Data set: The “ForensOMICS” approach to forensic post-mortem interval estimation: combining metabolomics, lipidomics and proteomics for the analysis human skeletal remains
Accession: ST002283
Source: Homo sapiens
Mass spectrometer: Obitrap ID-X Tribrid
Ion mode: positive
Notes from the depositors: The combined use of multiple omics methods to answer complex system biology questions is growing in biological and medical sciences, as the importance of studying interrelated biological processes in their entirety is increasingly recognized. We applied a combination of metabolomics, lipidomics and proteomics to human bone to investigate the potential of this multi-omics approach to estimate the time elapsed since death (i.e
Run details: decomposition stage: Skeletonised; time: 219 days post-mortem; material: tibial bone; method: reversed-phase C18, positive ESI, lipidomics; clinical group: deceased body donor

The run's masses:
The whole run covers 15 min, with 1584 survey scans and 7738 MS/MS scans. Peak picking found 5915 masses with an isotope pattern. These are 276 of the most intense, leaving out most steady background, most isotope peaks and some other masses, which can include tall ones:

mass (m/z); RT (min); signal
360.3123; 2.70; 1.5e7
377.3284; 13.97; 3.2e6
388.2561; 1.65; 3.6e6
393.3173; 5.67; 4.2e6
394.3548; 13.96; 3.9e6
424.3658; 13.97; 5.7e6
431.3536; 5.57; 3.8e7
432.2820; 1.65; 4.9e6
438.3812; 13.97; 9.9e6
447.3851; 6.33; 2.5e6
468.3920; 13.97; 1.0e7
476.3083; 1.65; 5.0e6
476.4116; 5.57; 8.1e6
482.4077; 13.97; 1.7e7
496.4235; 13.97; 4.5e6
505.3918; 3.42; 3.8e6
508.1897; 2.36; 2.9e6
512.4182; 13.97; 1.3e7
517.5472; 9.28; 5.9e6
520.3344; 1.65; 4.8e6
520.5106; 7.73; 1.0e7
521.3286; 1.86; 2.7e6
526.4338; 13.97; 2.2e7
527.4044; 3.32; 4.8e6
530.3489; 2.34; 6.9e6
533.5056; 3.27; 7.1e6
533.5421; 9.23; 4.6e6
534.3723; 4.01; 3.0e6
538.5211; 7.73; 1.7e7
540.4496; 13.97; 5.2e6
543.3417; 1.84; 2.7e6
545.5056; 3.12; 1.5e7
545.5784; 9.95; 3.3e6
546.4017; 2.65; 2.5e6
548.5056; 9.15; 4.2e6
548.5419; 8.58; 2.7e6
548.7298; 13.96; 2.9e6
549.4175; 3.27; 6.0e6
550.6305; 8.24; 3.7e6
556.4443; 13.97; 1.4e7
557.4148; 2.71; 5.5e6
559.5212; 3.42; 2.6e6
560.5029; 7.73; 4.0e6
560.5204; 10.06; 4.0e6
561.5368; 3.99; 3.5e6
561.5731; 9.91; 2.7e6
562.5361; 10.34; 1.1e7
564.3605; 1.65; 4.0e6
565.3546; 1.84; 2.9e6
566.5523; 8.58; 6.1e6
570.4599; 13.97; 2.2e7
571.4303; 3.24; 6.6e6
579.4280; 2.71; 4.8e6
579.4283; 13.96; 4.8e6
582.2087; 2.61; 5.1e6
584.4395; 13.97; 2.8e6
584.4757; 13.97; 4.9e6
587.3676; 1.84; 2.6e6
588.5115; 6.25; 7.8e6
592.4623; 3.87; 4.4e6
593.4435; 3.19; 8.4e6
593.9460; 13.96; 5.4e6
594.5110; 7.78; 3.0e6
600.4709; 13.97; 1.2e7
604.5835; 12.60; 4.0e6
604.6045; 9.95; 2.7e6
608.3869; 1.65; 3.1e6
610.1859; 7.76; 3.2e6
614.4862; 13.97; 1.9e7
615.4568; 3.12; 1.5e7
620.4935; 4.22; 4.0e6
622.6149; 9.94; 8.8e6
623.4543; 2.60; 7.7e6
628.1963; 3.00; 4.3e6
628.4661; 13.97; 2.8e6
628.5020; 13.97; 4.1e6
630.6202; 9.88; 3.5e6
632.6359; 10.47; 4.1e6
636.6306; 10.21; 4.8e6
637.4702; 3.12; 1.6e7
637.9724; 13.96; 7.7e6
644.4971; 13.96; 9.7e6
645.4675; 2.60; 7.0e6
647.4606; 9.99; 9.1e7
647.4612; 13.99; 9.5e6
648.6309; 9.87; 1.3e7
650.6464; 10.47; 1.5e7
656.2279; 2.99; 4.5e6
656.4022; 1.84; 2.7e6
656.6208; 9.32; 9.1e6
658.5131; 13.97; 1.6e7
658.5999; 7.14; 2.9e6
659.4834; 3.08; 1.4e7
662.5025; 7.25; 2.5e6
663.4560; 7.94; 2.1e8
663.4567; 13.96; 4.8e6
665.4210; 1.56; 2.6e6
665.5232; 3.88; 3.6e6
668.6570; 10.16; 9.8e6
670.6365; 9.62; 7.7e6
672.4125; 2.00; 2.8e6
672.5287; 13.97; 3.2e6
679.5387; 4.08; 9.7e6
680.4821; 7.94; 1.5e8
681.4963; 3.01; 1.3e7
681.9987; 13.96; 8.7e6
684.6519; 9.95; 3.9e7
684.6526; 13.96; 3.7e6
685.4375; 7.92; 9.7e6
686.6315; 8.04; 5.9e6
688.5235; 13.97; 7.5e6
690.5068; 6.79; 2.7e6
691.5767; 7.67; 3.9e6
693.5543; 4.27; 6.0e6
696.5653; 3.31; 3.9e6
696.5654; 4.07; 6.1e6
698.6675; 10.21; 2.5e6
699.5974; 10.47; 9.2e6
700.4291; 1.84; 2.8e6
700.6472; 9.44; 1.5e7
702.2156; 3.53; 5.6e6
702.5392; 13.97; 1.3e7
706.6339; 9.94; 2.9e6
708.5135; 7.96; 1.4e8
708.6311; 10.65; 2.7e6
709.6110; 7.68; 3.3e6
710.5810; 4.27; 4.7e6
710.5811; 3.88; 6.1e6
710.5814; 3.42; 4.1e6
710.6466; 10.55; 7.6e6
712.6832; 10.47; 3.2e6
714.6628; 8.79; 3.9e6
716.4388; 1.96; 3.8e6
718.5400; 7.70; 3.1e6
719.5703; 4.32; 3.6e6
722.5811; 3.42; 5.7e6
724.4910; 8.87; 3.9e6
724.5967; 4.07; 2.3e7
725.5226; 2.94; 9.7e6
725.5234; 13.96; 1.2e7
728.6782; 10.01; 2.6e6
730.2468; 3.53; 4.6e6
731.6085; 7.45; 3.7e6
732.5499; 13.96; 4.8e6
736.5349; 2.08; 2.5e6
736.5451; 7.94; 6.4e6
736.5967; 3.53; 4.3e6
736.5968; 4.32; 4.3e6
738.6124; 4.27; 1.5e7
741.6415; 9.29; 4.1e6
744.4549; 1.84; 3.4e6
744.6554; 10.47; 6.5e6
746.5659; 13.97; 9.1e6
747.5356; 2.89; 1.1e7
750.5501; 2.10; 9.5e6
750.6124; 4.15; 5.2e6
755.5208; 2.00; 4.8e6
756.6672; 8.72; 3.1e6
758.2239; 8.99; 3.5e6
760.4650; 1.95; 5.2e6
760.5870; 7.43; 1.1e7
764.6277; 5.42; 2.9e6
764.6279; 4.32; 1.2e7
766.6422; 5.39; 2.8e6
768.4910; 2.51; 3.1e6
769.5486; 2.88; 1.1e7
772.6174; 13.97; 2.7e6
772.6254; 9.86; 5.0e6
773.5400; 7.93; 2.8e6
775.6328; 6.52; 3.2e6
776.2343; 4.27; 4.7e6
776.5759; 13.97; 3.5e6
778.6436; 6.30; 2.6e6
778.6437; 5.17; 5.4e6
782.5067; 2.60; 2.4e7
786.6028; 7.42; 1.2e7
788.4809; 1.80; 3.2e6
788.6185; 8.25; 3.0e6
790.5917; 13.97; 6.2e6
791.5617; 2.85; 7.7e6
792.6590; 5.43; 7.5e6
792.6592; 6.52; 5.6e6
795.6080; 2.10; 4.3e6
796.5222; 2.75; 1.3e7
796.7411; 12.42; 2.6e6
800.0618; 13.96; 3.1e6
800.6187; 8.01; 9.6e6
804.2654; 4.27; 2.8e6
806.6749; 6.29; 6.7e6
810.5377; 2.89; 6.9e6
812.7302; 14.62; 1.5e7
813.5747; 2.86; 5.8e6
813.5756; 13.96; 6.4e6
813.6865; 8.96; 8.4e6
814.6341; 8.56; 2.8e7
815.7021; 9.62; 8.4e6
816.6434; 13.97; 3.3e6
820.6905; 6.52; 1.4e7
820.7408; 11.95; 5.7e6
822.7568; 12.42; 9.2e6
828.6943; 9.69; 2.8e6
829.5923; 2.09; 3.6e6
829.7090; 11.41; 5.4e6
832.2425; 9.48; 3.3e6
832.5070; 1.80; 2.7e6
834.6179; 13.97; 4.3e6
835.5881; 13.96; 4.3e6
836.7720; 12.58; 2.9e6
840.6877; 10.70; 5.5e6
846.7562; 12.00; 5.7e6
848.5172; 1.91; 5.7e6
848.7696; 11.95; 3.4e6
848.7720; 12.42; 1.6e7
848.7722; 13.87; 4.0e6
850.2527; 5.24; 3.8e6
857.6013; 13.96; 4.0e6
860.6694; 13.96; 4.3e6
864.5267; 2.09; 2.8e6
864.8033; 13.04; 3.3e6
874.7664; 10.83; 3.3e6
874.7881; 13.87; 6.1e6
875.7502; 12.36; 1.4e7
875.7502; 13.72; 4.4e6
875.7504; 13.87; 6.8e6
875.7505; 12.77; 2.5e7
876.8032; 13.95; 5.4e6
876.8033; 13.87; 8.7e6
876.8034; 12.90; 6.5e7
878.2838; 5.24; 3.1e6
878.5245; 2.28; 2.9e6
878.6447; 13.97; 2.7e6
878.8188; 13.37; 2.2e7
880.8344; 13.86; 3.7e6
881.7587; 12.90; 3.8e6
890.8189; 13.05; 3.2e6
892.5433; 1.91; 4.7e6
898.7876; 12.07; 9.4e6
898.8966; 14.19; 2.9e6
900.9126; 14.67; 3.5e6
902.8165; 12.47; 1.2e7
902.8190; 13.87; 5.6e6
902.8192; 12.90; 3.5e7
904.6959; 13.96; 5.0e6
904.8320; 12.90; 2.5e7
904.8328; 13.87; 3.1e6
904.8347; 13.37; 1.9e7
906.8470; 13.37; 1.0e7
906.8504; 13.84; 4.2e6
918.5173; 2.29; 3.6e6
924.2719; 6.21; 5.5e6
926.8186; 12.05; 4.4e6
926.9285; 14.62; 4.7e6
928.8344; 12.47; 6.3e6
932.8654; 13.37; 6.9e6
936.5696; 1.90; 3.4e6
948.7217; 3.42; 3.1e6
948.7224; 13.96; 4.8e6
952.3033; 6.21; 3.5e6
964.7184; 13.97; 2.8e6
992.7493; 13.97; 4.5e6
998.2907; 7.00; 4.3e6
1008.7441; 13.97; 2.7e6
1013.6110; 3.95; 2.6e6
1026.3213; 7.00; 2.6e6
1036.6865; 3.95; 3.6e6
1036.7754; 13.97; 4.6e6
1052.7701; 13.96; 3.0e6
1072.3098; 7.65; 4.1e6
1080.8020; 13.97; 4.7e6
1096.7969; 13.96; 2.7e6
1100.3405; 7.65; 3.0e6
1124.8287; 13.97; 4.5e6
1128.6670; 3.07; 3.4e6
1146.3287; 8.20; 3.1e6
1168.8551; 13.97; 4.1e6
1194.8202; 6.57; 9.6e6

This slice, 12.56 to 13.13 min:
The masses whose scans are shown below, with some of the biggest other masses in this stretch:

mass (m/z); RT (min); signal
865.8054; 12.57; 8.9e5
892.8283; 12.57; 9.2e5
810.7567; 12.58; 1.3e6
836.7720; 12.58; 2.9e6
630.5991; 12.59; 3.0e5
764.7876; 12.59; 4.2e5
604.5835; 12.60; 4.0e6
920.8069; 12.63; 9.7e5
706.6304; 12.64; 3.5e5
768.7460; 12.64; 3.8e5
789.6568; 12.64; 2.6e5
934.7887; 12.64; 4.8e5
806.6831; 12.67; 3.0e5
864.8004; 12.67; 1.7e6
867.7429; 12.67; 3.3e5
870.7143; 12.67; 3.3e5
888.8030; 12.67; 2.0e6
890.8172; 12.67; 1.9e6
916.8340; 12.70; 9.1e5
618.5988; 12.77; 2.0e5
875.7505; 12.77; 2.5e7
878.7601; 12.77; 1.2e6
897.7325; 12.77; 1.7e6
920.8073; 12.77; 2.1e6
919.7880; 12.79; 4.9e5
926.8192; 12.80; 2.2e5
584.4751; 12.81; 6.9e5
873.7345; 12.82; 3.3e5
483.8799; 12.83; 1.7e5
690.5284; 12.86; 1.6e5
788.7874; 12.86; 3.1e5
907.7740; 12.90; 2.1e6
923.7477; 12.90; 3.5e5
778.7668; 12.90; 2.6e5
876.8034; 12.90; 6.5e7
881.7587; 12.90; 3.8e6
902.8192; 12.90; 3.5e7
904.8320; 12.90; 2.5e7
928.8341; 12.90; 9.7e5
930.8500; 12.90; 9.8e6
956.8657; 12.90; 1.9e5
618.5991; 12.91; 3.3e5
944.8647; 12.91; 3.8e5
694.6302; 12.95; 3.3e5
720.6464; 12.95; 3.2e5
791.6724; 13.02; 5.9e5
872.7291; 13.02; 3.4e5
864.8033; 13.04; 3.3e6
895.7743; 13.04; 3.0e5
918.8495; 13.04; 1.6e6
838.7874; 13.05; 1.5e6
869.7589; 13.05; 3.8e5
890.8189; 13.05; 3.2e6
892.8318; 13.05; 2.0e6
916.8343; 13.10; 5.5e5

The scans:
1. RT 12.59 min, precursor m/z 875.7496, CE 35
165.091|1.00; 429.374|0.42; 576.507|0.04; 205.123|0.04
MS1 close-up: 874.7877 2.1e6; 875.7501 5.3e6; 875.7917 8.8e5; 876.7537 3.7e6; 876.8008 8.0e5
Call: Best ion formula, uncertain: C56H100NaO5+. This ion alone may not settle the call. Estimated probability 0.66.
Fragment ions: 165.091 = C10H13O2+ | 205.123 = C13H17O2+ | 429.374 = C29H49O2+

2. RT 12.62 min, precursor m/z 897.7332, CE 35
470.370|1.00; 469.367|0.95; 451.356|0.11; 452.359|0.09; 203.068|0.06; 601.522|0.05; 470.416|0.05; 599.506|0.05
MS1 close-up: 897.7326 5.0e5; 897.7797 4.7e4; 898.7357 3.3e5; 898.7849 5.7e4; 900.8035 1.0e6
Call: Best ion formula, uncertain: C55H102KO6+. This ion alone may not settle the call. Estimated probability 0.71.
Fragment ions: 203.068 = C7H16KO4+ | 599.506 = C39H67O4+

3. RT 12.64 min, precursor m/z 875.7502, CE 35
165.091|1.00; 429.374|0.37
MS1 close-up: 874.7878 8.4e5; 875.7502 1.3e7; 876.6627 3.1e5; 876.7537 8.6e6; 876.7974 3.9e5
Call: Best ion formula, uncertain: C56H100NaO5+. This ion alone may not settle the call. Estimated probability 0.83.
Fragment ions: 165.091 = C10H13O2+ | 429.374 = C29H49O2+

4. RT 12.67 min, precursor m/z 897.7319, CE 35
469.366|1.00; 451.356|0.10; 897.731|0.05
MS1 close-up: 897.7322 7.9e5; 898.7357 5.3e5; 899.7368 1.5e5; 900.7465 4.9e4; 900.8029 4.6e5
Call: Best ion formula, uncertain: C55H102KO6+.

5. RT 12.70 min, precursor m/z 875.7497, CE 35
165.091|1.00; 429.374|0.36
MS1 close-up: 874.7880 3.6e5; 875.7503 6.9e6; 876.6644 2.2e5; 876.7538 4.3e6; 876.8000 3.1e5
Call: Best ion formula, uncertain: C58H99O5+. This ion alone may not settle the call. Estimated probability 0.70.
Fragment ions: 165.091 = C10H13O2+ | 429.374 = C29H49O2+

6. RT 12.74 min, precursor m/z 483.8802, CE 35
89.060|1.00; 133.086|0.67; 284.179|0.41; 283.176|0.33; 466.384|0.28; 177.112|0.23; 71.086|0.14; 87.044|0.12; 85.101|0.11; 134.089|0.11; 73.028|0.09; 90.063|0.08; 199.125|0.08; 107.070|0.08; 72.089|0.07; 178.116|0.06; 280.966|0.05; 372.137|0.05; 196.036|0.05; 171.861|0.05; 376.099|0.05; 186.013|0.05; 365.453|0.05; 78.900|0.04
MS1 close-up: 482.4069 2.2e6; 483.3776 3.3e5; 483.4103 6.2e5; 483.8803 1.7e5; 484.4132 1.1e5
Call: Low-mass fragments fit 107.070 C4H11O3+, 89.060 C4H9O2+, 87.044 C4H7O2+, 85.101 C6H13+, 73.028 C3H5O2+, 71.086 C5H11+. Commonly read as 89.060 (polyethylene glycol unit), though other structures fit. The spectrum may be mixed.

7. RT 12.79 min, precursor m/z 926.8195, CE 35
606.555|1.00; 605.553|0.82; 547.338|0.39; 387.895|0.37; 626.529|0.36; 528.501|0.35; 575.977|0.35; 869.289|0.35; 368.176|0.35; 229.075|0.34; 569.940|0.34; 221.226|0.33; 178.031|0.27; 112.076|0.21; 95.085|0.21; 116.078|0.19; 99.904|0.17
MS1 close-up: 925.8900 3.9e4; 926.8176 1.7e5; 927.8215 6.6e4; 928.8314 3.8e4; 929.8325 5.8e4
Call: Composition C59H108NO6+; not identified further.

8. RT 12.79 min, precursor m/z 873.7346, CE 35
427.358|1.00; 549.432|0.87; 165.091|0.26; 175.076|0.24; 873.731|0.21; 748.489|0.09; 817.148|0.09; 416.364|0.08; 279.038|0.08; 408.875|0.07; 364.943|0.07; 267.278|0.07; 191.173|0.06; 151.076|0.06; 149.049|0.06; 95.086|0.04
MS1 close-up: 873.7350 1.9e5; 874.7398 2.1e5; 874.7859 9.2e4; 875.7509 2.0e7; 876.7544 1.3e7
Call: Best ion formula, uncertain: C58H97O5+. Estimated probability 0.57.
Fragment ions: 95.086 = C7H11+ | 151.076 = C9H11O2+ | 165.091 = C10H13O2+ | 175.076 = C11H11O2+ | 427.358 = C29H47O2+ | 549.432 = C37H57O3+ | 873.731 = C58H97O5+ (precursor)

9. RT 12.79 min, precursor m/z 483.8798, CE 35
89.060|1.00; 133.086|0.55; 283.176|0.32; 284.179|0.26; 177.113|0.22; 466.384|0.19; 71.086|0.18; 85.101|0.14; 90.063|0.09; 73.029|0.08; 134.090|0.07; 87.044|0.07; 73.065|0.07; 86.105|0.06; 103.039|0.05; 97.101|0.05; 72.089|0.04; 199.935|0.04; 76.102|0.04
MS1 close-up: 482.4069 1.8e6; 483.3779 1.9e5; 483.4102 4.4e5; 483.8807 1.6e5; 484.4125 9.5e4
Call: Low-mass fragments fit 103.039 C4H7O3+, 89.060 C4H9O2+, 87.044 C4H7O2+, 85.101 C6H13+, 73.065 C4H9O+, 73.029 C3H5O2+, 71.086 C5H11+. Commonly read as 89.060 (polyethylene glycol unit), though other structures fit. The spectrum may be mixed.

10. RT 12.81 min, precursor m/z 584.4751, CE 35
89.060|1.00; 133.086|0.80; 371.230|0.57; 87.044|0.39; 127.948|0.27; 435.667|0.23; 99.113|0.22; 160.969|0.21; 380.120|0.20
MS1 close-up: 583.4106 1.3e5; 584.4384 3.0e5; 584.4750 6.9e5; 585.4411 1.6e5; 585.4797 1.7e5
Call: Tentatively CCCCCCCCCCCCCCOCCOCCOCCOCCOCCOCCOCCOCCO or a related isomer (C30H62O9, [M+NH4]+). Estimated probability 0.51.
Ranked candidates for C30H62O9 [M+NH4]+: CCCCCCCCCCCCCCOCCOCCOCCOCCOCCOCCOCCOCCO (0.33) | other (0.67)
Fragment ions: 87.044 = C4H7O2+ | 89.060 = C4H9O2+

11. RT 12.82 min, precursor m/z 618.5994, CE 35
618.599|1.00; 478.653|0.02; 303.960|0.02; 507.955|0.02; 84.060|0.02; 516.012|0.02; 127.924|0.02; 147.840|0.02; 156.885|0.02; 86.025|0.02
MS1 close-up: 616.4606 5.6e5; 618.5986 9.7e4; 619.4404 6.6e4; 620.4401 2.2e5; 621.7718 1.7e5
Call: Likely inorganic or metal-containing ion. Estimated probability 0.65.

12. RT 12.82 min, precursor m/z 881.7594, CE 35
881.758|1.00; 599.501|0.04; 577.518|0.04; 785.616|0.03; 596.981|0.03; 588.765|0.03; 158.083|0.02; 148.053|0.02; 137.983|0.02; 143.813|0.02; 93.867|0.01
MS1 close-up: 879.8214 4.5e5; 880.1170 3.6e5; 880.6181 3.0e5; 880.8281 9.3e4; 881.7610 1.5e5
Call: Composition C55H102NaO6+; not identified further. This scan alone may not settle the call.

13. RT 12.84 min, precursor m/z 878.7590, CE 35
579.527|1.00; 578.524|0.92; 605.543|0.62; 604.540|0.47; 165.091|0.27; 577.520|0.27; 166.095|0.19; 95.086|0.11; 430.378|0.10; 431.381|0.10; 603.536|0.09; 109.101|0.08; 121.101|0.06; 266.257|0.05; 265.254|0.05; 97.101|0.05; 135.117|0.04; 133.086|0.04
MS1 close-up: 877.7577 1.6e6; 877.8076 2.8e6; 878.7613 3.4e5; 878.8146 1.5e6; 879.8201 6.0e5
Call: Best ion formula, uncertain: C55H101NNaO5+. This ion alone may not settle the call. Estimated probability 0.64. The spectrum may be mixed.
Fragment ions: 95.086 = C7H11+ | 97.101 = C7H13+ | 109.101 = C8H13+ | 121.101 = C9H13+ | 135.117 = C10H15+ | 165.091 = C10H13O2+ | 265.254 = C18H33O+ | 577.520 = C37H69O4+ | 603.536 = C39H71O4+

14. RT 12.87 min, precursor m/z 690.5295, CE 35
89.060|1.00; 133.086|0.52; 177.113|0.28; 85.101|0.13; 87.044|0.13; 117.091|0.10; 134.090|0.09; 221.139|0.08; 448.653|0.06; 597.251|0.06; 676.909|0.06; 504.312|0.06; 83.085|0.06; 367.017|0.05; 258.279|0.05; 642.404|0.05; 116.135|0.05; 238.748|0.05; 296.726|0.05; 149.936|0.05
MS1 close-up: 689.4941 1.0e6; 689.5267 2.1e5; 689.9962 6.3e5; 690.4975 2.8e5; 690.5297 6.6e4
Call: Low-mass fragments fit 117.091 C6H13O2+, 89.060 C4H9O2+, 87.044 C4H7O2+, 85.101 C6H13+, 83.085 C6H11+. Commonly read as 89.060 (polyethylene glycol unit), though other structures fit. The spectrum may be mixed.

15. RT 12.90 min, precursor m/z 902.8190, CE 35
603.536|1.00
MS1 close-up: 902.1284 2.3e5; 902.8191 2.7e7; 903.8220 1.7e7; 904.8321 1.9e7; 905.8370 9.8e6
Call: Lipid: TG 54:3 (C57H104O6, [M+NH4]+).
Fragment ions: 603.536 = C39H71O4+

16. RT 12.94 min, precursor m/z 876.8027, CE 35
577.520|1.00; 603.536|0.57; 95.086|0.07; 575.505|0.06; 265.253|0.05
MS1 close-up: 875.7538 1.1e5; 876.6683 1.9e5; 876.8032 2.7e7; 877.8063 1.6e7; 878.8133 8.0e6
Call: Level 3: TG 52:2 | C55H102O6 | [M+NH4]+.
Fragment ions: 95.086 = C7H11+ | 265.253 = C18H33O+ | 575.505 = C37H67O4+ | 577.520 = C37H69O4+ | 603.536 = C39H71O4+

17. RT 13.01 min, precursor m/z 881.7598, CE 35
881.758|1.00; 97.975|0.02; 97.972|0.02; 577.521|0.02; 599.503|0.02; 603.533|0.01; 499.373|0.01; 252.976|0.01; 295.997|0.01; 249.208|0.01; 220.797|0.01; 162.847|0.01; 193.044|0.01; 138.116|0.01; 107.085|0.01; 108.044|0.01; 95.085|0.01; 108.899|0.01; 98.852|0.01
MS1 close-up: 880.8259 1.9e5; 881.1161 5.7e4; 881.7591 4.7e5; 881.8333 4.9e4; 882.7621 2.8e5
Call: Appears at about the same time as scan 16, and together they fit one molecule, C55H102O6, as [M+NH4]+ there and [M+Na]+ here. That would make the ion C55H102NaO6+.

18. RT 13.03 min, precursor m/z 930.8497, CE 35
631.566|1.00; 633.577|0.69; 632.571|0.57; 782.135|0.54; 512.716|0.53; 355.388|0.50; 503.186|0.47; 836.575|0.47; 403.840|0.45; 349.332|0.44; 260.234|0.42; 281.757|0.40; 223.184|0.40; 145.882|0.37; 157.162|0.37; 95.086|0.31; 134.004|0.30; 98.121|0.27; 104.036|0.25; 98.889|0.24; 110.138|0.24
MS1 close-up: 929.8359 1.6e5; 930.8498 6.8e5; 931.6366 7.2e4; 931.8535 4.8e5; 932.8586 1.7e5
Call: Best ion formula, uncertain: C59H112NO6+.

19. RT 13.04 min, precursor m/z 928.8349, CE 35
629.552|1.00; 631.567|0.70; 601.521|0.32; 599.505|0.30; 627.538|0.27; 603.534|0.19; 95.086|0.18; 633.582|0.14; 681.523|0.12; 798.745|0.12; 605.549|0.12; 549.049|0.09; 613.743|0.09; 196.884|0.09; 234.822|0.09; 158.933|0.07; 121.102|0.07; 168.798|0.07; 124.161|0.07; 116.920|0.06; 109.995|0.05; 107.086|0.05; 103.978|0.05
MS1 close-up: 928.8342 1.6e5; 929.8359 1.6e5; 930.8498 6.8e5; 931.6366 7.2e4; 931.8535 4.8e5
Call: [M+NH4]+ of TG 56:4, C59H106O6 (rule-based lipid annotation).
Fragment ions: 95.086 = C7H11+ | 107.086 = C8H11+ | 121.102 = C9H13+ | 599.505 = C39H67O4+ | 601.521 = C39H69O4+ | 603.534 = C39H71O4+ | 605.549 = C39H73O4+ | 629.552 = C41H73O4+ | 631.567 = C41H75O4+ | 633.582 = C41H77O4+ | 798.745 = C53H98O4+•

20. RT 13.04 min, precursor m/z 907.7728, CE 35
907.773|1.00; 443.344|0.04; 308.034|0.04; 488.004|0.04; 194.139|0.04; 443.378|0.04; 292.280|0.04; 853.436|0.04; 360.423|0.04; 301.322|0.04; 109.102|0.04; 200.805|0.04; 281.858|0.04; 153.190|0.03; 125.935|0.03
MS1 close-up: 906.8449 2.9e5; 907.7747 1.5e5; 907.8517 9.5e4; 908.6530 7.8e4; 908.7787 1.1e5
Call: Appears at about the same time as scan 15, and together they fit one molecule, C57H104O6, as [M+NH4]+ there and [M+Na]+ here. That would make the ion C57H104NaO6+.

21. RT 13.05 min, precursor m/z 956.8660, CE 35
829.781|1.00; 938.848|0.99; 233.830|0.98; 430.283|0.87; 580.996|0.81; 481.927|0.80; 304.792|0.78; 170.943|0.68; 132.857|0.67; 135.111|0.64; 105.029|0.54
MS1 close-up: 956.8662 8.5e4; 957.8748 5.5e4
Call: Likely formula C61H110O6 ([M+NH4]+, ion C61H114NO6+). Much of the strong signal is not assigned to this ion.

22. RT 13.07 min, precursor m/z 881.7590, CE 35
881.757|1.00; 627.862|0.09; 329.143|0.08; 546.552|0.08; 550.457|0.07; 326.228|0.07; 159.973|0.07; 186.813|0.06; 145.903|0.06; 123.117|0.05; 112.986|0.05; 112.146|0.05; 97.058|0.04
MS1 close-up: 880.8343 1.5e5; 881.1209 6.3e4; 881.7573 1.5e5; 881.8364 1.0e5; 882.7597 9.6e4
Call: Elutes with scan 16, and together they fit one molecule, C55H102O6, as [M+NH4]+ there and [M+Na]+ here. That would make the ion C55H102NaO6+.

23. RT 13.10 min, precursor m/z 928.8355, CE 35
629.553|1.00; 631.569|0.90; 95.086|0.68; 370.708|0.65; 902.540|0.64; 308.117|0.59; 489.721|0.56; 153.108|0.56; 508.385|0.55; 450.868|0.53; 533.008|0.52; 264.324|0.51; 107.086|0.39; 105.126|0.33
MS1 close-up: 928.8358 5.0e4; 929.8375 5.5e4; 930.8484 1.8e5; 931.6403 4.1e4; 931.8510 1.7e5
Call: Best ion formula, uncertain: C59H110NO6+.

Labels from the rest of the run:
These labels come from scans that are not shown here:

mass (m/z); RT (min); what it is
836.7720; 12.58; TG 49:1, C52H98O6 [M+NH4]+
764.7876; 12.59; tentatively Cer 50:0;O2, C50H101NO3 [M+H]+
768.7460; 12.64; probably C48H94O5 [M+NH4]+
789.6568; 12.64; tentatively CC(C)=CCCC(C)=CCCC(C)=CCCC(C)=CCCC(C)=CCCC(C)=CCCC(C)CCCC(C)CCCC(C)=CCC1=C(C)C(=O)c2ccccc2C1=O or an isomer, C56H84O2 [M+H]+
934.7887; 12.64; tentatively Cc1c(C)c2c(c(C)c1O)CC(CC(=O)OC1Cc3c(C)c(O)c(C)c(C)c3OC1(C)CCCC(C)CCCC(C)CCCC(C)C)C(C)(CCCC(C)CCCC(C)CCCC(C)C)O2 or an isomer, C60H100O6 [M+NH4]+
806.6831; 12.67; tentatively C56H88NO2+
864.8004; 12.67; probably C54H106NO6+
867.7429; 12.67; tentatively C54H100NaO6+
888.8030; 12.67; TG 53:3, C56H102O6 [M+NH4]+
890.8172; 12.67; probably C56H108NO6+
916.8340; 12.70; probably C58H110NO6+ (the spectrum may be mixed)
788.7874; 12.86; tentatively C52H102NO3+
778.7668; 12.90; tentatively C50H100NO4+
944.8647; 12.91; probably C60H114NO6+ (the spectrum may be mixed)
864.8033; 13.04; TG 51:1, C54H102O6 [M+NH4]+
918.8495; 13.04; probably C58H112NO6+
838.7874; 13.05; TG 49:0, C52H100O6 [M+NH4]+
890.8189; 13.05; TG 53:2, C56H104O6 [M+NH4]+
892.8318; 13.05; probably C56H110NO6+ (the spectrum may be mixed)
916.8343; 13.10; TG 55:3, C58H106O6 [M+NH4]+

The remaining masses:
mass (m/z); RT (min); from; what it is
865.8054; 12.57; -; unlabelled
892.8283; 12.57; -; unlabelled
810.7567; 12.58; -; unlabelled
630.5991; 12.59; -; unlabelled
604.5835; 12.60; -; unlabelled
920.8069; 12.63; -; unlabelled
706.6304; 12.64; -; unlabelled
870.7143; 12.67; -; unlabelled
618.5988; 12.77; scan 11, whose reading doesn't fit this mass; unlabelled
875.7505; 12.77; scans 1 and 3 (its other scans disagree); tentatively C56H100NaO5+
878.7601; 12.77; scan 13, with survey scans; probably an isotope peak of 875.7505, and not the ion that its scan alone suggests
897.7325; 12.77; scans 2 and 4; tentatively C55H102KO6+
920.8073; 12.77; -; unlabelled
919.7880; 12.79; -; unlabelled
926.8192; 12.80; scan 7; probably C59H108NO6+
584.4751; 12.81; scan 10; tentatively CCCCCCCCCCCCCCOCCOCCOCCOCCOCCOCCOCCOCCO or an isomer, C30H62O9 [M+NH4]+, usually a lab contaminant
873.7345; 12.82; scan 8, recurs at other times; tentatively C58H97O5+ (perhaps background, or a peak's tail)
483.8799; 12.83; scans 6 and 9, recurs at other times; unlabelled (perhaps background, or a peak's tail)
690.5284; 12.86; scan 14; unlabelled
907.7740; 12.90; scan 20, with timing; probably [M+Na]+ of the molecule that gives 902.8192 (TG 54:3)
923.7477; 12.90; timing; probably [M+K]+ of the molecule that gives 902.8192 (TG 54:3)
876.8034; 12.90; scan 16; TG 52:2, C55H102O6 [M+NH4]+
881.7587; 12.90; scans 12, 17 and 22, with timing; probably [M+Na]+ of the molecule that gives 876.8034 (TG 52:2)
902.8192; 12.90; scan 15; TG 54:3, C57H104O6 [M+NH4]+
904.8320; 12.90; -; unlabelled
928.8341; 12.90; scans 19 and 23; TG 56:4, C59H106O6 [M+NH4]+
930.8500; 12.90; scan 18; tentatively C59H112NO6+
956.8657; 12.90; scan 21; probably C61H110O6 [M+NH4]+ (the spectrum may be mixed)
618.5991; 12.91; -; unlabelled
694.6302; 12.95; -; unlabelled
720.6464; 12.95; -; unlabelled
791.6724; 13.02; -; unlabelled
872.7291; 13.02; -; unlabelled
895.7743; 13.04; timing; probably [M+Na]+ of the molecule that gives 890.8189 (TG 53:2)
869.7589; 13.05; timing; probably [M+Na]+ of the molecule that gives 864.8033 (TG 51:1)

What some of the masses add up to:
- At 12.90 min, 2 masses probably come from one molecule, TG 52:2 (C55H102O6): 876.8034 [M+NH4]+ and 881.7587 [M+Na]+.
- At 12.90 min, 3 masses probably come from one molecule, TG 54:3 (C57H104O6): 902.8192 [M+NH4]+, 907.7740 [M+Na]+ and 923.7477 [M+K]+.
- At 13.04 min, 2 masses probably come from one molecule, TG 51:1 (C54H102O6): 864.8033 [M+NH4]+ and 869.7589 [M+Na]+.
- At 13.05 min, 2 masses probably come from one molecule, TG 53:2 (C56H104O6): 890.8189 [M+NH4]+ and 895.7743 [M+Na]+.